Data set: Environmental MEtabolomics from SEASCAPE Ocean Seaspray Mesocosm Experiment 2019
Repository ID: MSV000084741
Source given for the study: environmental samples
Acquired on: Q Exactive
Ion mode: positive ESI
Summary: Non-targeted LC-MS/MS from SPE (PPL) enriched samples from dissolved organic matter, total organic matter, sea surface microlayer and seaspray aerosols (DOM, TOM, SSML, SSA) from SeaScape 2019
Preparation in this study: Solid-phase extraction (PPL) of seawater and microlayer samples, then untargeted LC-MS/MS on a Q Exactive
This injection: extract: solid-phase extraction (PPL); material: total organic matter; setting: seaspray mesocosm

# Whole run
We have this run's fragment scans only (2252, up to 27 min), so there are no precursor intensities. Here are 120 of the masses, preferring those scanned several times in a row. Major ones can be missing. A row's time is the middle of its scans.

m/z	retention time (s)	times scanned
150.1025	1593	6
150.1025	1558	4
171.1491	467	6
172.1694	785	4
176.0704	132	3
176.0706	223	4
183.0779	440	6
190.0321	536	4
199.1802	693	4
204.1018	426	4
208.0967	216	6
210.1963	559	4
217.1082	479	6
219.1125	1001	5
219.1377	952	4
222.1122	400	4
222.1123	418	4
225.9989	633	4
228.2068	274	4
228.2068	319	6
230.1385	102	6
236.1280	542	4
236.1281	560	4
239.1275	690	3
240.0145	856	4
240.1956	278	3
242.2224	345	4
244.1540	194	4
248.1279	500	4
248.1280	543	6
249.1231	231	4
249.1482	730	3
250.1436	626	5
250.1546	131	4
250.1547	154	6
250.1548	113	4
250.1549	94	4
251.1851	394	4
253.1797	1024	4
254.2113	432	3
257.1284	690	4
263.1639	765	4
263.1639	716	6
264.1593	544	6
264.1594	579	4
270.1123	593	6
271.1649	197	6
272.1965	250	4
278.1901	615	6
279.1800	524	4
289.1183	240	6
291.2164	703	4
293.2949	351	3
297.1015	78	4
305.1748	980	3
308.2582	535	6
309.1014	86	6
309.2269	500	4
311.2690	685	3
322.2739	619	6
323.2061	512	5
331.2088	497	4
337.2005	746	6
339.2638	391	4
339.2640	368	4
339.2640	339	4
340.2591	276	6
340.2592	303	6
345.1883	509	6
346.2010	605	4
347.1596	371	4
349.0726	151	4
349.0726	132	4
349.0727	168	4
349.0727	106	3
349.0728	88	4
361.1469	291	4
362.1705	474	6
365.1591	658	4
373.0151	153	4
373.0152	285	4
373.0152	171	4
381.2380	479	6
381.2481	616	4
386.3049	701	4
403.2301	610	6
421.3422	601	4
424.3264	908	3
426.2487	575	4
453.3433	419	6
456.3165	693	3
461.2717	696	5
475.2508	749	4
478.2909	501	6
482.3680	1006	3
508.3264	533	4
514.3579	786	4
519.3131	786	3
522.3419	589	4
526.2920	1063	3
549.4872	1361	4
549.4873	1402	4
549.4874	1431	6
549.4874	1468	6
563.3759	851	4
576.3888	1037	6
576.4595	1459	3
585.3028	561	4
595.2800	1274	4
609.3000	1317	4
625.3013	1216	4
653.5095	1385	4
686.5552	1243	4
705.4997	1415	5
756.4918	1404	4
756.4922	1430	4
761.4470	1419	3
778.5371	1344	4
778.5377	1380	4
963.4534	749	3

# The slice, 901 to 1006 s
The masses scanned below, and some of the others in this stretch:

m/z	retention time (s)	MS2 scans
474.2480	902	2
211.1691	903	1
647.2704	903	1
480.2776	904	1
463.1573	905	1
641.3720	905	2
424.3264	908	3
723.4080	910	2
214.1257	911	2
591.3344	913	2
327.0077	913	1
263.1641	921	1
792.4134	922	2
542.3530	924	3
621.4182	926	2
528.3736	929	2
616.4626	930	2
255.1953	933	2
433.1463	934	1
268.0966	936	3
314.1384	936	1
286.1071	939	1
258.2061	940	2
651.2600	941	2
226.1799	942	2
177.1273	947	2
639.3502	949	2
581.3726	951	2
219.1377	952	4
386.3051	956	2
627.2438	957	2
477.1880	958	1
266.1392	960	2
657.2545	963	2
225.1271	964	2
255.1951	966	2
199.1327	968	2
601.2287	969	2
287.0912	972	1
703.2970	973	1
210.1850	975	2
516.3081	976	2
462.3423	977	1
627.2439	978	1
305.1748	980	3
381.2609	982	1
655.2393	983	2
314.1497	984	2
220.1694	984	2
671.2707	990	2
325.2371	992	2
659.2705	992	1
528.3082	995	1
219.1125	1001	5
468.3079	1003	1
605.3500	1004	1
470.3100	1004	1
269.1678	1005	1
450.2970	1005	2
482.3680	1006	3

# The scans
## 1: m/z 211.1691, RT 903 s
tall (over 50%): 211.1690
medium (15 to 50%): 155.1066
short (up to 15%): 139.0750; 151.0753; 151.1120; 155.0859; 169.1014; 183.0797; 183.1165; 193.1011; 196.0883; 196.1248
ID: Ion C13H23O2+, likely [M+H]+ of C13H22O2; structure open.
Peak assignments: m/z 155.1066 C9H15O2+ loss of C4H8 | m/z 211.1690 precursor

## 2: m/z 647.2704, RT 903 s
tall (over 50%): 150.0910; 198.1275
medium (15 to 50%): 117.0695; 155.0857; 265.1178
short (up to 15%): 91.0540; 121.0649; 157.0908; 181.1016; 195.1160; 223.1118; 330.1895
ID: Fragments with one fitting formula: 155.0857 C12H11+, 150.0910 C9H12NO+, 121.0649 C8H9O+, 117.0695 C9H9+. No formula scored well. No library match.

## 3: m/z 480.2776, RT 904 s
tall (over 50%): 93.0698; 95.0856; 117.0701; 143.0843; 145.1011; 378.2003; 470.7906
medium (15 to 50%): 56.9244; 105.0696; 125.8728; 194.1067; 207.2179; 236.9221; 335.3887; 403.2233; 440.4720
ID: Best ion formula, uncertain: C26H42NO5S+.

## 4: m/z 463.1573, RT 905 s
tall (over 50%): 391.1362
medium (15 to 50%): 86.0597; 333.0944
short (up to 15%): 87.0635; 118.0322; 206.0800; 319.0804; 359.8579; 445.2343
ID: Fragments with one fitting formula: 86.0597 C4H8NO+. No formula scored well. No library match.

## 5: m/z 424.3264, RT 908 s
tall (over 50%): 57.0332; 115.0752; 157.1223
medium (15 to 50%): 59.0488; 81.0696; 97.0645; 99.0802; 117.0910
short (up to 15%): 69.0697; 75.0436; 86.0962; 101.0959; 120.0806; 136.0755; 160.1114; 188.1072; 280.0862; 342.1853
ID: [M+NH4]+ of C21H42O7; best candidate, uncertain: C=CCOCC(C)OCC(C)OCC(C)OCC(C)OCC(C)OCC(C)O. Class: Organooxygen compounds.
Possible structures for C21H42O7 [M+NH4]+ (probability): C=CCOCC(C)OCC(C)OCC(C)OCC(C)OCC(C)OCC(C)O (61%) | C=CCOC(C)COC(C)COC(C)COC(C)COC(C)COC(C)CO (in silico) (3%) | something else (36%)
Peak assignments: m/z 57.0332 C3H5O+ | m/z 59.0488 C3H7O+ | m/z 69.0697 C5H9+ | m/z 75.0436 C3H7O2+ | m/z 81.0696 C6H9+ | m/z 97.0645 C6H9O+ | m/z 99.0802 C6H11O+ | m/z 101.0959 C6H13O+ | m/z 115.0752 C6H11O2+ | m/z 117.0910 C6H13O2+ | m/z 157.1223 C9H17O2+ | m/z 160.1114 C11H14N+ | m/z 188.1072 C12H14NO+

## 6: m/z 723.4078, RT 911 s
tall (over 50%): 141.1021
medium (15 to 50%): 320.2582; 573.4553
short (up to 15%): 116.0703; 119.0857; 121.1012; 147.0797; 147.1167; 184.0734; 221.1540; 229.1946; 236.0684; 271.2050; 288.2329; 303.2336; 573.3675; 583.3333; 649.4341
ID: Fragments with one fitting formula: 141.1021 C7H13N2O+, 116.0703 C5H10NO2+. No formula scored well. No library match.

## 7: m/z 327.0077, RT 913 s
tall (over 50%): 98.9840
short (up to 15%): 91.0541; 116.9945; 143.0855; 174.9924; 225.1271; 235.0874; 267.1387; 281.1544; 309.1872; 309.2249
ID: Ion C9H19Cl3O4P+, likely [M+H]+ of C9H18Cl3O4P; structure open.
Peak assignments: m/z 91.0541 C7H7+

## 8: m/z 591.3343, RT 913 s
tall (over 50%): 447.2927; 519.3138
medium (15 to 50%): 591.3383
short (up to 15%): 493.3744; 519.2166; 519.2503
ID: Ion C27H52NaO12+, likely [M+Na]+ of C27H52O12; structure open. This ion alone may not settle the call.
Peak assignments: m/z 447.2927 C21H44NaO8+ | m/z 519.3138 C24H48NaO10+ loss of C3H4O2 | m/z 591.3383 precursor

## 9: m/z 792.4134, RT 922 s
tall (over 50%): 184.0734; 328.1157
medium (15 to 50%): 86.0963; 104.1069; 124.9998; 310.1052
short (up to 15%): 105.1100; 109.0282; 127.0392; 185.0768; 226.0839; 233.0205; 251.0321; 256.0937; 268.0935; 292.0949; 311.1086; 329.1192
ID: Fragments with one fitting formula: 104.1069 C5H14NO+, 86.0963 C5H12N+. Possible markers: 104.1069 (choline). No formula scored well. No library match.

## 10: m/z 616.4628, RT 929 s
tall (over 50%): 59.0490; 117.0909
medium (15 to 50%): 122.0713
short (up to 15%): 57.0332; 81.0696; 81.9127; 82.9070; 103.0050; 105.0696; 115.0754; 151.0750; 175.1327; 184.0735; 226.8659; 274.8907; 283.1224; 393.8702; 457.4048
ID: Likely PPG (10), CC(O)COC(C)COC(C)COC(C)COC(C)COC(C)COC(C)COC(C)COC(C)COC(C)CO (C30H62O11, [M+NH4]+). Class: Organooxygen compounds.
Possible structures for C30H62O11 [M+NH4]+ (probability): PPG (10), CC(O)COC(C)COC(C)COC(C)COC(C)COC(C)COC(C)COC(C)COC(C)COC(C)CO (77%) | CC(O)COC(C)COC(C)COC(C)COC(C)COCC(C)OCC(C)OCC(C)OCC(C)OCC(C)O (6%) | something else (17%)
Peak assignments: m/z 57.0332 C3H5O+ | m/z 59.0490 C3H7O+ | m/z 115.0754 C6H11O2+ | m/z 117.0909 C6H13O2+

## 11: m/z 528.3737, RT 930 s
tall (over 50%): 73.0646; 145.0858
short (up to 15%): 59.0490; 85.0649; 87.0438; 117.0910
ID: Ion C25H54NO10+, likely [M+NH4]+ of C25H50O10; structure open.
Peak assignments: m/z 59.0490 C3H7O+ | m/z 73.0646 C4H9O+ | m/z 87.0438 C4H7O2+ | m/z 145.0858 C7H13O3+

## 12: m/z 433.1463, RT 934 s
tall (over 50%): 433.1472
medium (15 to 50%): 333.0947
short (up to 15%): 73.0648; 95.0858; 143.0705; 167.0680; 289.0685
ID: Best ion formula, uncertain: C20H26NaO9+.
Peak assignments: m/z 73.0648 C4H9O+ | m/z 95.0858 C7H11+ | m/z 143.0705 C7H11O3+ | m/z 167.0680 C7H12NaO3+ | m/z 289.0685 C13H14NaO6+ | m/z 333.0947 C15H18NaO7+ | m/z 433.1472 precursor

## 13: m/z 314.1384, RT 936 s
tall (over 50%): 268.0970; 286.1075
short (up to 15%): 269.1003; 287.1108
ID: Likely Coumarin 314, CCOC(=O)c1cc2cc3c4c(c2oc1=O)CCCN4CCC3 (C18H19NO4, [M+H]+). Class: Coumarins and derivatives.
Possible structures for C18H19NO4 [M+H]+ (probability): Coumarin 314, CCOC(=O)c1cc2cc3c4c(c2oc1=O)CCCN4CCC3 (86%) | something else (14%)
Peak assignments: m/z 268.0970 C16H14NO3+ loss of C2H6O | m/z 286.1075 C16H16NO4+ loss of C2H4

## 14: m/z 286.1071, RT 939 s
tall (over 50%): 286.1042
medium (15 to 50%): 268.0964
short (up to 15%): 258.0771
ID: Likely Coumarin 343, O=C(O)c1cc2cc3c4c(c2oc1=O)CCCN4CCC3 (C16H15NO4, [M+H]+).
Possible structures for C16H15NO4 [M+H]+ (probability): Coumarin 343, O=C(O)c1cc2cc3c4c(c2oc1=O)CCCN4CCC3 (71%) | something else (29%)
Peak assignments: m/z 268.0964 C16H14NO3+ loss of H2O | m/z 286.1042 precursor

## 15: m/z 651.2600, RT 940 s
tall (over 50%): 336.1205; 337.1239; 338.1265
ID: Ranked ion formulas (unconfirmed): C27H43N2O16+, score 0.20. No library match.

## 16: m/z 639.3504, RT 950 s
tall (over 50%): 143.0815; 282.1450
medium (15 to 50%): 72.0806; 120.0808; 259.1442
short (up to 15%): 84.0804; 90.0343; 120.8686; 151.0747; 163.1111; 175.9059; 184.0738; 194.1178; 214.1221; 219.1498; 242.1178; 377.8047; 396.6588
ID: Fragments with one fitting formula: 143.0815 C6H11N2O2+, 120.0808 C8H10N+, 84.0804 C5H10N+, 72.0806 C4H10N+. Possible markers: 120.0808 (phenylalanine immonium). No formula scored well. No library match.

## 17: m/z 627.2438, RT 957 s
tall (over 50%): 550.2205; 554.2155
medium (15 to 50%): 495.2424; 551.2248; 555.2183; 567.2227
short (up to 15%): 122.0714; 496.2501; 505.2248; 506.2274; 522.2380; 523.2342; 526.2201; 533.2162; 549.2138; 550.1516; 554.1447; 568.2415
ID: Precursor loses C2H4O2 to 567.2227. Fragments with one fitting formula: 122.0714 C6H8N3+. No formula scored well. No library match.

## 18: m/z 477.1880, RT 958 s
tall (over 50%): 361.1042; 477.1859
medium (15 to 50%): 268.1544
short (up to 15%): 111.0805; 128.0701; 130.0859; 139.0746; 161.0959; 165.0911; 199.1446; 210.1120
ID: Fragments with one fitting formula: 130.0859 C6H12NO2+, 128.0701 C6H10NO2+. No formula scored well. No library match.

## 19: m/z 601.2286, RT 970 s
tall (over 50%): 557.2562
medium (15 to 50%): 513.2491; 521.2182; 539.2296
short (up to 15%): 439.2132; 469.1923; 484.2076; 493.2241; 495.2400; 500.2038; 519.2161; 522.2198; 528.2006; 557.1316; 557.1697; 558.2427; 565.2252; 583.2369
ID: Best ion formula, uncertain: C32H33N4O8+. This scan alone may not settle the call. Some main peaks are unassigned, so the spectrum may be mixed.

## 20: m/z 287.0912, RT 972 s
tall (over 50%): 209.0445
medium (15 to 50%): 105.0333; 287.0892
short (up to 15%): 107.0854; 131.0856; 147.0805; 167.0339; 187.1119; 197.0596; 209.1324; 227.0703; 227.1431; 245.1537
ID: [M+H]+ of C16H14O5; best candidate, uncertain: methyl 2-(4-benzoyl-3-hydroxyphenoxy)acetate, COC(=O)COc1ccc(C(=O)c2ccccc2)c(O)c1. Class: Benzene and substituted derivatives.
Possible structures for C16H14O5 [M+H]+ (probability): methyl 2-(4-benzoyl-3-hydroxyphenoxy)acetate, COC(=O)COc1ccc(C(=O)c2ccccc2)c(O)c1 (63%) | something else (37%)
Peak assignments: m/z 105.0333 C7H5O+ | m/z 147.0805 C10H11O+ | m/z 209.0445 C10H9O5+ loss of C6H6 | m/z 227.0703 C14H11O3+ loss of C2H4O2 | m/z 287.0892 precursor

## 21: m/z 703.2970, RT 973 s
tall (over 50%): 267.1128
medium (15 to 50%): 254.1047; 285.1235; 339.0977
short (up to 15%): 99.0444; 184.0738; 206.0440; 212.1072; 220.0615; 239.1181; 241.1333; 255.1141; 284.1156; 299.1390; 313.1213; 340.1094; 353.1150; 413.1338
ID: Ranked ion formulas (unconfirmed): C37H43N4O10+, score 0.13. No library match.

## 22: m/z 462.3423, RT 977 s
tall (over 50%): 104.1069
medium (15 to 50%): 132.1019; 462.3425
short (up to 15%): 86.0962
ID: [M+H]+ of C24H47NO7; a weak lead is LDGCC 14:0, CCCCCCCCCCCCCC(=O)OCC(O)COC(OCC[N+](C)(C)C)C(=O)[O-] or something close to it.
Peak assignments: m/z 86.0962 C5H12N+ | m/z 104.1069 C5H14NO+ | m/z 132.1019 C6H14NO2+ | m/z 462.3425 precursor

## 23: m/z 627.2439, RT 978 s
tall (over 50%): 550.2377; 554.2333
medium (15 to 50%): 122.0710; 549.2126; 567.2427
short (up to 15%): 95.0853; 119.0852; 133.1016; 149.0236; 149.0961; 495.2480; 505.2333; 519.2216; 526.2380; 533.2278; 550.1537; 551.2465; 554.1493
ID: Fragments with one fitting formula: 149.0961 C10H13O+, 122.0710 C6H8N3+, 119.0852 C9H11+, 95.0853 C7H11+. No formula scored well. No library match.

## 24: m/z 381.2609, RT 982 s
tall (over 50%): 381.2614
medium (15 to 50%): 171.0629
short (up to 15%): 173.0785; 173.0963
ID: Best ion formula, uncertain: C20H38NaO5+.
Peak assignments: m/z 171.0629 C6H12NaO4+ | m/z 173.0785 C6H14NaO4+ | m/z 381.2614 precursor

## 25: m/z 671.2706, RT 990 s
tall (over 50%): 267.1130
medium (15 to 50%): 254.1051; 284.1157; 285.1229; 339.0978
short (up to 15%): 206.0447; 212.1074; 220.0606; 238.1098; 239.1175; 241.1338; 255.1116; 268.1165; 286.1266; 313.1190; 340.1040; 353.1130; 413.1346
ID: Best ion formula, uncertain: C36H39N4O9+.
Peak assignments: m/z 212.1074 C14H14NO+ | m/z 220.0606 C11H10NO4+ | m/z 239.1175 C15H15N2O+ | m/z 241.1338 C15H17N2O+ | m/z 254.1051 C15H14N2O2+• | m/z 255.1116 C15H15N2O2+ | m/z 267.1130 C16H15N2O2+ | m/z 284.1157 C16H16N2O3+• | m/z 285.1229 C16H17N2O3+ | m/z 339.0978 C18H15N2O5+ | m/z 353.1130 C19H17N2O5+

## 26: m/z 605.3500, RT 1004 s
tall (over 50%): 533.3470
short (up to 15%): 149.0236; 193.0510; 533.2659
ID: Ion formula C28H54NaO12+; adduct and structure open. This ion alone may not settle the call.

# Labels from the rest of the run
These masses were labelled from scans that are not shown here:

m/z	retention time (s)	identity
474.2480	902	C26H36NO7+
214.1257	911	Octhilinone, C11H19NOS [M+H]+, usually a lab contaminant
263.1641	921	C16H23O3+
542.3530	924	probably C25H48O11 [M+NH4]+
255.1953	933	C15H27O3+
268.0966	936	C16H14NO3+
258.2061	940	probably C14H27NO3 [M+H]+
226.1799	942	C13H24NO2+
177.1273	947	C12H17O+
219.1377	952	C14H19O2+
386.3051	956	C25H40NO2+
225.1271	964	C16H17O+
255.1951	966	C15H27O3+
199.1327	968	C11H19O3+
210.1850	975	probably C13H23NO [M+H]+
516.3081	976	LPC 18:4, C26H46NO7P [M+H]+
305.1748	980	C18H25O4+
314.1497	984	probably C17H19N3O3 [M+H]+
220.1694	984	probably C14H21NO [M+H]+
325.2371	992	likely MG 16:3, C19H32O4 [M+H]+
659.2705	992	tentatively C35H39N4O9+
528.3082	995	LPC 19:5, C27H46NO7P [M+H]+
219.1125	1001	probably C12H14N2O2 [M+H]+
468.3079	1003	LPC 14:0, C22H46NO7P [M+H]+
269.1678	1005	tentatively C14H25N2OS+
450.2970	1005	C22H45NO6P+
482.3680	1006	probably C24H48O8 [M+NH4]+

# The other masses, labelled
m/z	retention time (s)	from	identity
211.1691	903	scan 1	probably C13H22O2 [M+H]+
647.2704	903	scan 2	unlabelled
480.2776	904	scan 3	tentatively C26H42NO5S+
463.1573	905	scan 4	unlabelled
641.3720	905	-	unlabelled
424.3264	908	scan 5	tentatively C=CCOCC(C)OCC(C)OCC(C)OCC(C)OCC(C)OCC(C)O, C21H42O7 [M+NH4]+, usually a lab contaminant
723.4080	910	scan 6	unlabelled
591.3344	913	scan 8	probably C27H52O12 [M+Na]+
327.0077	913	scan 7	probably C9H18Cl3O4P [M+H]+
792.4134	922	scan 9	unlabelled
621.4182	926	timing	probably [M+Na]+ of the molecule that gives 616.4626 (likely PPG (10)), usually a lab contaminant
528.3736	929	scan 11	probably C25H50O10 [M+NH4]+
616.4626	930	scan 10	likely PPG (10), C30H62O11 [M+NH4]+, usually a lab contaminant
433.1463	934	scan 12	tentatively C20H26NaO9+
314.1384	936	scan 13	likely Coumarin 314, C18H19NO4 [M+H]+, usually a lab contaminant
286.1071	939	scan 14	likely Coumarin 343, C16H15NO4 [M+H]+, usually a lab contaminant
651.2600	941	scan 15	unlabelled
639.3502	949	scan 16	unlabelled
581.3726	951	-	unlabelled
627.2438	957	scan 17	unlabelled
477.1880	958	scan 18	unlabelled
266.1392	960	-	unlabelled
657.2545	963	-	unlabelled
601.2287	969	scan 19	tentatively C32H33N4O8+ (the spectrum may be mixed)
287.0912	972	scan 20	tentatively methyl 2-(4-benzoyl-3-hydroxyphenoxy)acetate, C16H14O5 [M+H]+
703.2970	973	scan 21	unlabelled
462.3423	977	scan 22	tentatively LDGCC 14:0 or an isomer, C24H47NO7 [M+H]+
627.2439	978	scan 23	unlabelled
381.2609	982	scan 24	tentatively C20H38NaO5+
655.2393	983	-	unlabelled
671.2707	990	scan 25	tentatively C36H39N4O9+
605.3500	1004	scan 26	probably C28H54NaO12+
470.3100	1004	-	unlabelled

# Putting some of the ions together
- At 930 s, 2 masses probably come from one molecule, likely PPG (10) (C30H62O11), usually a lab contaminant: 616.4626 [M+NH4]+ and 621.4182 [M+Na]+.